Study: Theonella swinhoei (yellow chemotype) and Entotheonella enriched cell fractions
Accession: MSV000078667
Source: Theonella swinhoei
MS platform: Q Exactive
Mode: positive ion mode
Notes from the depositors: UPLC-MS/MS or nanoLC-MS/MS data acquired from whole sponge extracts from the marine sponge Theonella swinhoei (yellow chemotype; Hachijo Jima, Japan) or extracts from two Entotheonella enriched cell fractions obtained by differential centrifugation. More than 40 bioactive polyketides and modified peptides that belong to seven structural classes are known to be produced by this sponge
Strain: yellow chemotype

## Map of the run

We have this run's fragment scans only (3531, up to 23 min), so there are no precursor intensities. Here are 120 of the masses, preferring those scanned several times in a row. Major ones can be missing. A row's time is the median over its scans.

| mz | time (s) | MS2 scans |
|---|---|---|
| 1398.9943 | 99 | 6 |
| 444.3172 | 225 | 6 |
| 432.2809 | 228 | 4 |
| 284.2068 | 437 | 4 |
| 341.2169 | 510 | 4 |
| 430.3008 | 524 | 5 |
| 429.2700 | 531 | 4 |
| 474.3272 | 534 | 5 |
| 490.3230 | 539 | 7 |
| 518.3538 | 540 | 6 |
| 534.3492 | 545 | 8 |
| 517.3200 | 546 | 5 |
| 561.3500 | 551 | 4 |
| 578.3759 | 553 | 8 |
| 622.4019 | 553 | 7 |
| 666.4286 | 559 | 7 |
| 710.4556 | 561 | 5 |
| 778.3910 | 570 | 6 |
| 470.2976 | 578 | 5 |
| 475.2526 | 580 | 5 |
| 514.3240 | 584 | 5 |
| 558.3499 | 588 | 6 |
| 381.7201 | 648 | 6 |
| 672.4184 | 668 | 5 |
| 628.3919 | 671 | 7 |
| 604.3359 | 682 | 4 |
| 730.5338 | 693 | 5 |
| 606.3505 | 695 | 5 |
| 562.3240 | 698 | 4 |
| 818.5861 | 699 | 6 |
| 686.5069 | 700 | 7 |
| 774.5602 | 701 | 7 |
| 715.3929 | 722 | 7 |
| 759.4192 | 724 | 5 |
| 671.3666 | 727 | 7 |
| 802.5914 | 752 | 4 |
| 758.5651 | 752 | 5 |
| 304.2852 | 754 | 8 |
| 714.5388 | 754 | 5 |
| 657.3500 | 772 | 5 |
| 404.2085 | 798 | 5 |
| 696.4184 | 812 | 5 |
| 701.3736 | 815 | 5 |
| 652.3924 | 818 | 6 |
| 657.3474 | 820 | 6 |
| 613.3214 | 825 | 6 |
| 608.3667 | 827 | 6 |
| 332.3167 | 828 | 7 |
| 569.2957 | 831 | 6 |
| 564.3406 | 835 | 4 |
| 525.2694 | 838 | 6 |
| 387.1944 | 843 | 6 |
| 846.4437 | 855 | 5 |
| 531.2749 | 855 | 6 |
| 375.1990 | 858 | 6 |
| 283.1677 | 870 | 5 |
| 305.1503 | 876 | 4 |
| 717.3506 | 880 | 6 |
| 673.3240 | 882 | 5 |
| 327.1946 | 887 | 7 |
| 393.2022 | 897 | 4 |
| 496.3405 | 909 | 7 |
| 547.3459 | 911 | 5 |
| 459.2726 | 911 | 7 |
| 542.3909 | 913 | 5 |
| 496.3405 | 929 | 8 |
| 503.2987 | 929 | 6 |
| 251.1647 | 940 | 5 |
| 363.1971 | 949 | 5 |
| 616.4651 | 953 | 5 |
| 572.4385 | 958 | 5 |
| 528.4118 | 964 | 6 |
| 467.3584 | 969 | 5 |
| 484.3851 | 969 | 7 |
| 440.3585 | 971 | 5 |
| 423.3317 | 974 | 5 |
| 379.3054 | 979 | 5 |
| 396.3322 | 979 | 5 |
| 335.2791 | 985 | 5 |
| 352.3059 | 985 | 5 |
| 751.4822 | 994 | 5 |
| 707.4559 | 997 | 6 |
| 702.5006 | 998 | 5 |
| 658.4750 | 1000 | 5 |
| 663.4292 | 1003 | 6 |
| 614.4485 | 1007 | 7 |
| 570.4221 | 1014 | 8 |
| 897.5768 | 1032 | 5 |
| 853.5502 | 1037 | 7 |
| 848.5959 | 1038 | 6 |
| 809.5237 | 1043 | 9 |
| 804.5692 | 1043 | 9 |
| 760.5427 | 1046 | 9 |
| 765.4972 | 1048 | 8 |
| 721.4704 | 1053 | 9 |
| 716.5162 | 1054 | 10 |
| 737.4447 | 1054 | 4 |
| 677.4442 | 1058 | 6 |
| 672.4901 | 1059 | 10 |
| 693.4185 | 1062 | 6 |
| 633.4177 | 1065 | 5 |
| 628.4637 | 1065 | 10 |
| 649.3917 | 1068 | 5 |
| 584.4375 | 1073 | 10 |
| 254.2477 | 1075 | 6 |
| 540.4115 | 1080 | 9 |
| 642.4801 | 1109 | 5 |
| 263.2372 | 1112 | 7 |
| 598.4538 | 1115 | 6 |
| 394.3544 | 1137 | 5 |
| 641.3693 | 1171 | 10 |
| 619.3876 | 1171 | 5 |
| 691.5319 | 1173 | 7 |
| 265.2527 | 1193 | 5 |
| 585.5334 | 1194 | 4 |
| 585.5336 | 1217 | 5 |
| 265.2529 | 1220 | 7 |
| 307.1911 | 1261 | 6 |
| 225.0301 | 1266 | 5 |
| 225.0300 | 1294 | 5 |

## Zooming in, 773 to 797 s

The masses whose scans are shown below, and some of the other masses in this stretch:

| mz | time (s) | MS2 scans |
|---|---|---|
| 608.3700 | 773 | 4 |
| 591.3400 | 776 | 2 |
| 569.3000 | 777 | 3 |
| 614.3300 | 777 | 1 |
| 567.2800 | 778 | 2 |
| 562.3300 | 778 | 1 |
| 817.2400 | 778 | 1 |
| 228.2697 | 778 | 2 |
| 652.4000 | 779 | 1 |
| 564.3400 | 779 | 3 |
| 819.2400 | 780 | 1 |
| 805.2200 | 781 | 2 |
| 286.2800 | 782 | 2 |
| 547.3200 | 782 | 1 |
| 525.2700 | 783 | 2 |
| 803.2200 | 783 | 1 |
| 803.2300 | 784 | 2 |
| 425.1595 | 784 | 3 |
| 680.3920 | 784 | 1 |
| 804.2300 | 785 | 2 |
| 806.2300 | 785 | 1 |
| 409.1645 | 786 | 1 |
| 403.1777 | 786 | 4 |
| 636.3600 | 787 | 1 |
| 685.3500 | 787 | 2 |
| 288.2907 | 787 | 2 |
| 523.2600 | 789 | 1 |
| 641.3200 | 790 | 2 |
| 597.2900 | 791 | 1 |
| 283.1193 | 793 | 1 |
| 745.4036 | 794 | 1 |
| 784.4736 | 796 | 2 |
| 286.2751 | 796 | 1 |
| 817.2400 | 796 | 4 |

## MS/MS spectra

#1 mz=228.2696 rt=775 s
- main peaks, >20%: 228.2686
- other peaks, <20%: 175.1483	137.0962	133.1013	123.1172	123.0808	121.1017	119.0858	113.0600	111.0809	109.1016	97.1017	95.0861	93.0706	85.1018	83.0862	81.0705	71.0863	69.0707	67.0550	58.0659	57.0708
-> Ion C15H34N+, likely [M+NH4]+ of C15H30; structure open.

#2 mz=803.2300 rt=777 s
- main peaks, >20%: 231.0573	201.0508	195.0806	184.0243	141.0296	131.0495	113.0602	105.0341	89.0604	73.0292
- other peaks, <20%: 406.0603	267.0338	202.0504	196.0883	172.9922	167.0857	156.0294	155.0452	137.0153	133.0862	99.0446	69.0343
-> By mass alone: 155.0452 C6H7N2O3+, 141.0296 C5H5N2O3+, 113.0602 C6H9O2+, 99.0446 C5H7O2+, 89.0604 C4H9O2+, 73.0292 C3H5O2+, 69.0343 C4H5O+. Formula: undetermined. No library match.

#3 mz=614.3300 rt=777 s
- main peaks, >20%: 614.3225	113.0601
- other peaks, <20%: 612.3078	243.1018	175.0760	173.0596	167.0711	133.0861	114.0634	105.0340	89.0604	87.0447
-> By mass alone: 113.0601 C6H9O2+, 89.0604 C4H9O2+, 87.0447 C4H7O2+. Formula: undetermined. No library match.

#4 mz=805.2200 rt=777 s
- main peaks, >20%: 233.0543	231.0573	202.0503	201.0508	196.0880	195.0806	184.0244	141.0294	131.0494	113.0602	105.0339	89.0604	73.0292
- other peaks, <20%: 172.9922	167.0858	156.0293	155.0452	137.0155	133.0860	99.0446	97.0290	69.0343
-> By mass alone: 155.0452 C6H7N2O3+, 141.0294 C5H5N2O3+, 113.0602 C6H9O2+, 99.0446 C5H7O2+, 97.0290 C5H5O2+, 89.0604 C4H9O2+, 73.0292 C3H5O2+, 69.0343 C4H5O+. Formula: undetermined. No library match.

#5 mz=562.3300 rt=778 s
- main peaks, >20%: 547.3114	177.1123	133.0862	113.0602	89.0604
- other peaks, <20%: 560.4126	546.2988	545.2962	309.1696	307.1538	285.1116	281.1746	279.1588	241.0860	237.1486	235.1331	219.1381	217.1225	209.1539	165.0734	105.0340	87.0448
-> By mass alone: 113.0602 C6H9O2+, 89.0604 C4H9O2+, 87.0448 C4H7O2+. Tentative formulas, best first: C26H54NNaO6PS+, score 0.30. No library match.

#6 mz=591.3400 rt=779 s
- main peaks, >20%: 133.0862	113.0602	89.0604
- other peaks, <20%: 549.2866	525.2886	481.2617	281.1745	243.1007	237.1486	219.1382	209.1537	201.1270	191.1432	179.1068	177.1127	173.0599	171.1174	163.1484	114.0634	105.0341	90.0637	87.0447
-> By mass alone: 113.0602 C6H9O2+, 89.0604 C4H9O2+, 87.0447 C4H7O2+. Formula: undetermined. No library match.

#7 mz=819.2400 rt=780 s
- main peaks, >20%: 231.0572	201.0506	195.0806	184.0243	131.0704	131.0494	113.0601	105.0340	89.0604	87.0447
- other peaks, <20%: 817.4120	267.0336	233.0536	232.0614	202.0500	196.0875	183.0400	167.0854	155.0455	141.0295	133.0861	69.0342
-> By mass alone: 155.0455 C6H7N2O3+, 141.0295 C5H5N2O3+, 113.0601 C6H9O2+, 89.0604 C4H9O2+, 87.0447 C4H7O2+, 69.0342 C4H5O+. Formula: undetermined. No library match.

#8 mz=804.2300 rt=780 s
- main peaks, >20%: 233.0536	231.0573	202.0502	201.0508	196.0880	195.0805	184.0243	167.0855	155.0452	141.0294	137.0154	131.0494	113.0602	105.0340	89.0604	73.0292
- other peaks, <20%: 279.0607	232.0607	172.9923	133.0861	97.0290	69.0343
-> By mass alone: 155.0452 C6H7N2O3+, 141.0294 C5H5N2O3+, 113.0602 C6H9O2+, 97.0290 C5H5O2+, 89.0604 C4H9O2+, 73.0292 C3H5O2+, 69.0343 C4H5O+. Formula: undetermined. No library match.

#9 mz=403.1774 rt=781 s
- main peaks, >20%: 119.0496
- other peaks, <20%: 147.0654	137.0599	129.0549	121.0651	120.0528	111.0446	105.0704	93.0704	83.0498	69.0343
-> Ion C22H27O7+, likely [M+H]+ of C22H26O7; structure open. Estimated probability 0.95. Class: Benzene and substituted derivatives.
Structure candidates for C22H26O7 [M+H]+, most likely first:
  Cc1ccc(C2OC3COC(c4ccc(CO)cc4)OC3C(C(O)CO)O2)cc1 (in silico) (0.06)
  Cc1ccc(C2OCC3OC(c4ccc(CO)cc4)OC(C(O)CO)C3O2)cc1 (in silico) (0.04)
  Cc1ccc(C(=O)OCC(O)C(O)C(O)C2COC(c3ccc(C)cc3)O2)cc1 (in silico) (0.04)
  none of these (0.86)
Peak formulas, by exact mass:
  69.0343: C4H5O+
  105.0704: C8H9+
  119.0496: C8H7O+
  121.0651: C8H9O+
  129.0549: C6H9O3+
  137.0599: C8H9O2+

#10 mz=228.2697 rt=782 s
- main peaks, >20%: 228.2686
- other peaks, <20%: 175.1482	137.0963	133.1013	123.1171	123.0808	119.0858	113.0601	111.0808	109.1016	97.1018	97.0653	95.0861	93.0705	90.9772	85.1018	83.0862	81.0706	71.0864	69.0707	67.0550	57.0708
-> Ion C15H34N+, likely [M+NH4]+ of C15H30; structure open.

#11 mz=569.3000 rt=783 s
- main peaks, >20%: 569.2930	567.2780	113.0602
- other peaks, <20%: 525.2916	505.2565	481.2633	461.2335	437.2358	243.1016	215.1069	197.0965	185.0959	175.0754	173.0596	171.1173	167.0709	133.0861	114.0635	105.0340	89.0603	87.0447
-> By mass alone: 113.0602 C6H9O2+, 89.0603 C4H9O2+. Formula: undetermined. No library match.

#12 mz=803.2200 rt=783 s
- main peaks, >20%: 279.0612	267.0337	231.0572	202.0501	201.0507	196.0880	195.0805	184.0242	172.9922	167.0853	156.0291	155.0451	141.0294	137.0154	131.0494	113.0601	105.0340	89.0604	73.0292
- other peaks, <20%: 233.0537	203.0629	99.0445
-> By mass alone: 155.0451 C6H7N2O3+, 141.0294 C5H5N2O3+, 113.0601 C6H9O2+, 99.0445 C5H7O2+, 89.0604 C4H9O2+, 73.0292 C3H5O2+. Formula: undetermined. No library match.

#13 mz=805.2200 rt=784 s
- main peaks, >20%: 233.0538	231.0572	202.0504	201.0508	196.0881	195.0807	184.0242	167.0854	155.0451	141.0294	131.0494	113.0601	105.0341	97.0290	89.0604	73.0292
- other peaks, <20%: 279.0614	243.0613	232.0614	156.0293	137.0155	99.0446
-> By mass alone: 155.0451 C6H7N2O3+, 141.0294 C5H5N2O3+, 99.0446 C5H7O2+, 97.0290 C5H5O2+, 89.0604 C4H9O2+, 73.0292 C3H5O2+. Formula: undetermined. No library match.

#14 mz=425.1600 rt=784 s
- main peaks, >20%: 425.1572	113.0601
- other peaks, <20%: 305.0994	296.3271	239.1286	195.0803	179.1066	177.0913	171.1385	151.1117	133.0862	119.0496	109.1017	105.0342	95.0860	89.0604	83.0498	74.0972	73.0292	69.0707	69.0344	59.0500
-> Comes out with scan 9, and the two masses fit one molecule, C22H26O7, as [M+H]+ there and [M+Na]+ here. So this ion is probably C22H26NaO7+.
Peak formulas, by exact mass:
  59.0500: C3H7O+
  69.0344: C4H5O+
  69.0707: C5H9+
  73.0292: C3H5O2+
  83.0498: C5H7O+
  89.0604: C4H9O2+
  95.0860: C7H11+
  105.0342: C7H5O+
  109.1017: C8H13+
  113.0601: C6H9O2+
  119.0496: C8H7O+
  151.1117: C10H15O+
  171.1385: C10H19O2+
  177.0913: C11H13O2+
  179.1066: C11H15O2+
  195.0803: C14H11O+
  239.1286: C13H19O4+
  305.0994: C14H18NaO6+
  425.1572: precursor

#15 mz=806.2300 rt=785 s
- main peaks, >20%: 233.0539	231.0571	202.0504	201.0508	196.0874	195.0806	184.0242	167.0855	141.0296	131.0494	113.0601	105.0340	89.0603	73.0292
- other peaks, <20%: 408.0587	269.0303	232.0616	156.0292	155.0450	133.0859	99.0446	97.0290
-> By mass alone: 155.0450 C6H7N2O3+, 141.0296 C5H5N2O3+, 99.0446 C5H7O2+, 97.0290 C5H5O2+, 89.0603 C4H9O2+, 73.0292 C3H5O2+. Formula: undetermined. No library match.

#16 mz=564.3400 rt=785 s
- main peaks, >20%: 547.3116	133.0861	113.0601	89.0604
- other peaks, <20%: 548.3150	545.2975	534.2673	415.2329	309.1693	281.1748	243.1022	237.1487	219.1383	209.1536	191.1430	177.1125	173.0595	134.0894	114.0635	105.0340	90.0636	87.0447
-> Tentative formulas, best first: C27H50NO11+, score 0.54. Top candidate: [M+NH4]+ of C27H46O11. Assuming C27H50NO11+: fragment formulas: 547.3116 C27H47O11+, 415.2329 C21H35O8+, 281.1748 C16H25O4+, 243.1022 C15H15O3+, 237.1487 C14H21O3+, 219.1383 C14H19O2+, 209.1536 C13H21O2+, 191.1430 C13H19O+, 177.1125 C8H17O4+, 173.0595 C11H9O2+, 113.0601 C6H9O2+, 105.0340 C7H5O+, 89.0604 C4H9O2+, 87.0447 C4H7O2+. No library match.

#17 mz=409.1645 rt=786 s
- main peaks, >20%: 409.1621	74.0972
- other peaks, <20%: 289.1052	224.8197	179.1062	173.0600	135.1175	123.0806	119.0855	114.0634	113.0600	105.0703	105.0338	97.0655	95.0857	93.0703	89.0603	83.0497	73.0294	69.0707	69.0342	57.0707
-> Ion formula probably C22H26NaO6+. Another ion of the same compound would help confirm this.

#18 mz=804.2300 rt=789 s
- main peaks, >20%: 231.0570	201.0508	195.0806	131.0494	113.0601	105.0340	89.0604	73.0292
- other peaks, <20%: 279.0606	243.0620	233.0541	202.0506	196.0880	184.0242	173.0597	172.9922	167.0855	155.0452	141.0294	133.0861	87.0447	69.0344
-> By mass alone: 155.0452 C6H7N2O3+, 141.0294 C5H5N2O3+, 89.0604 C4H9O2+, 87.0447 C4H7O2+, 73.0292 C3H5O2+, 69.0344 C4H5O+. Formula: undetermined. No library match.

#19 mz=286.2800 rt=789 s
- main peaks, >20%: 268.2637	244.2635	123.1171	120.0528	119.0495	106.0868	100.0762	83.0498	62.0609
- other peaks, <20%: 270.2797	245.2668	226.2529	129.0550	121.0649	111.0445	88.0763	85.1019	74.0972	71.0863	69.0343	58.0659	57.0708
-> By mass alone: 85.1019 C6H13+, 83.0498 C5H7O+, 74.0972 C4H12N+, 71.0863 C5H11+, 69.0343 C4H5O+, 62.0609 C2H8NO+, 58.0659 C3H8N+, 57.0708 C4H9+. Formula: undetermined. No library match.

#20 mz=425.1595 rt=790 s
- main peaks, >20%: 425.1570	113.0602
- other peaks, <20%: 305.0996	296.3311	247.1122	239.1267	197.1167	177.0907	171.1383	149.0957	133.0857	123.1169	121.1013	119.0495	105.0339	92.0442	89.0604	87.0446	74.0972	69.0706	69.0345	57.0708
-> Comes out with scan 9, and together they fit one molecule, C22H26O7, as [M+H]+ there and [M+Na]+ here. Going by this scan only: By mass alone: 123.1169 C9H15+, 121.1013 C9H13+, 113.0602 C6H9O2+, 89.0604 C4H9O2+, 87.0446 C4H7O2+, 74.0972 C4H12N+, 69.0706 C5H9+, 69.0345 C4H5O+, 57.0708 C4H9+. Formula: undetermined. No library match.

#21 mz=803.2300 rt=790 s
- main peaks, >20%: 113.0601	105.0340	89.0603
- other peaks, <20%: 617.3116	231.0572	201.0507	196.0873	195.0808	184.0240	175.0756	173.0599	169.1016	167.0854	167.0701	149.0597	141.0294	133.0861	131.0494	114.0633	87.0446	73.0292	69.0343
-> By mass alone: 169.1016 C13H13+, 141.0294 C5H5N2O3+, 89.0603 C4H9O2+, 87.0446 C4H7O2+, 73.0292 C3H5O2+, 69.0343 C4H5O+. Formula: undetermined. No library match.

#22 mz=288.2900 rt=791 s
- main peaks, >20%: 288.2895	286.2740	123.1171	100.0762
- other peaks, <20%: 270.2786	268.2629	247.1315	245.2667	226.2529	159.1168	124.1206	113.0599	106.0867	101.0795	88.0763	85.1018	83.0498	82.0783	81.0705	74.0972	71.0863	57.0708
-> Composition C17H38NO2+; not identified further. Estimated probability 1.00.
Peak formulas, by exact mass:
  57.0708: C4H9+
  71.0863: C5H11+
  81.0705: C6H9+
  83.0498: C5H7O+
  85.1018: C6H13+
  123.1171: C9H15+
  226.2529: C15H32N+ (loss of C2H6O2)
  288.2895: precursor

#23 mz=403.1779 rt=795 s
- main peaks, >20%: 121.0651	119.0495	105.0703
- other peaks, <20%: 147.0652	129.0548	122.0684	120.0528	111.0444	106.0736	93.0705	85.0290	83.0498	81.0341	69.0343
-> Ion C22H27O7+, likely [M+H]+ of C22H26O7; structure open. Estimated probability 0.80.
Structure candidates for C22H26O7 [M+H]+, most likely first:
  Cc1ccc(C2OC3COC(c4ccc(CO)cc4)OC3C(C(O)CO)O2)cc1 (in silico) (0.15)
  none of these (0.85)
Peak formulas, by exact mass:
  69.0343: C4H5O+
  83.0498: C5H7O+
  85.0290: C4H5O2+
  93.0705: C7H9+
  105.0703: C8H9+
  111.0444: C6H7O2+
  119.0495: C8H7O+
  121.0651: C8H9O+
  129.0548: C6H9O3+
  147.0652: C6H11O4+

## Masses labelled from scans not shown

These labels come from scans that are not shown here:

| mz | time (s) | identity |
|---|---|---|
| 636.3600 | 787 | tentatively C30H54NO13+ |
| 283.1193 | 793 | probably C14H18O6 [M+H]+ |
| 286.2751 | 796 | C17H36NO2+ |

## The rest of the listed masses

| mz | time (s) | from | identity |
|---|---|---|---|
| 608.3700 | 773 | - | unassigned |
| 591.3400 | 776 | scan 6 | unassigned |
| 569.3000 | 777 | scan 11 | unassigned |
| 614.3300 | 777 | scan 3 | unassigned |
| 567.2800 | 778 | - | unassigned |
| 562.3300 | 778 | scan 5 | unassigned |
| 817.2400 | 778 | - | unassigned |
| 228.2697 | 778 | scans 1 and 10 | probably C15H30 [M+NH4]+ |
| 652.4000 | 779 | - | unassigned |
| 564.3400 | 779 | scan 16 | unassigned |
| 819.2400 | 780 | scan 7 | unassigned |
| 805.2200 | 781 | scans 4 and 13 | unassigned |
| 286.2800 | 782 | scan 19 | unassigned |
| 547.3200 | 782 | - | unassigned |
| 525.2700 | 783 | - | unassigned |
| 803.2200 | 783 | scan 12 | unassigned |
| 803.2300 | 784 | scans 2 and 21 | unassigned |
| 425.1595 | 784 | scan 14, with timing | probably [M+Na]+ of the molecule that gives 403.1777 (C22H26O7) |
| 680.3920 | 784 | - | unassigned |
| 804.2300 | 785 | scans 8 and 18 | unassigned |
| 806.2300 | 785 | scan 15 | unassigned |
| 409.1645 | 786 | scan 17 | tentatively C22H26NaO6+ |
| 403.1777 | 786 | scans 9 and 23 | probably C22H26O7 [M+H]+ |
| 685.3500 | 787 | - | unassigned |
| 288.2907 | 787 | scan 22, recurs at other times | C17H38NO2+ (perhaps background, or a peak's tail) |
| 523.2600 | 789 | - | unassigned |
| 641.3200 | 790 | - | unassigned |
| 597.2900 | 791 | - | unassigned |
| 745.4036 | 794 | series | probably an ethoxylated polymer, one of a series 44.026 Da apart in neutral mass |
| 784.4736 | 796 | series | probably an ethoxylated polymer, one of a series 44.026 Da apart in neutral mass |
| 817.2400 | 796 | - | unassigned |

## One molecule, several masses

- At 786 s, 2 masses probably come from one molecule, C22H26O7: 403.1777 [M+H]+ and 425.1595 [M+Na]+.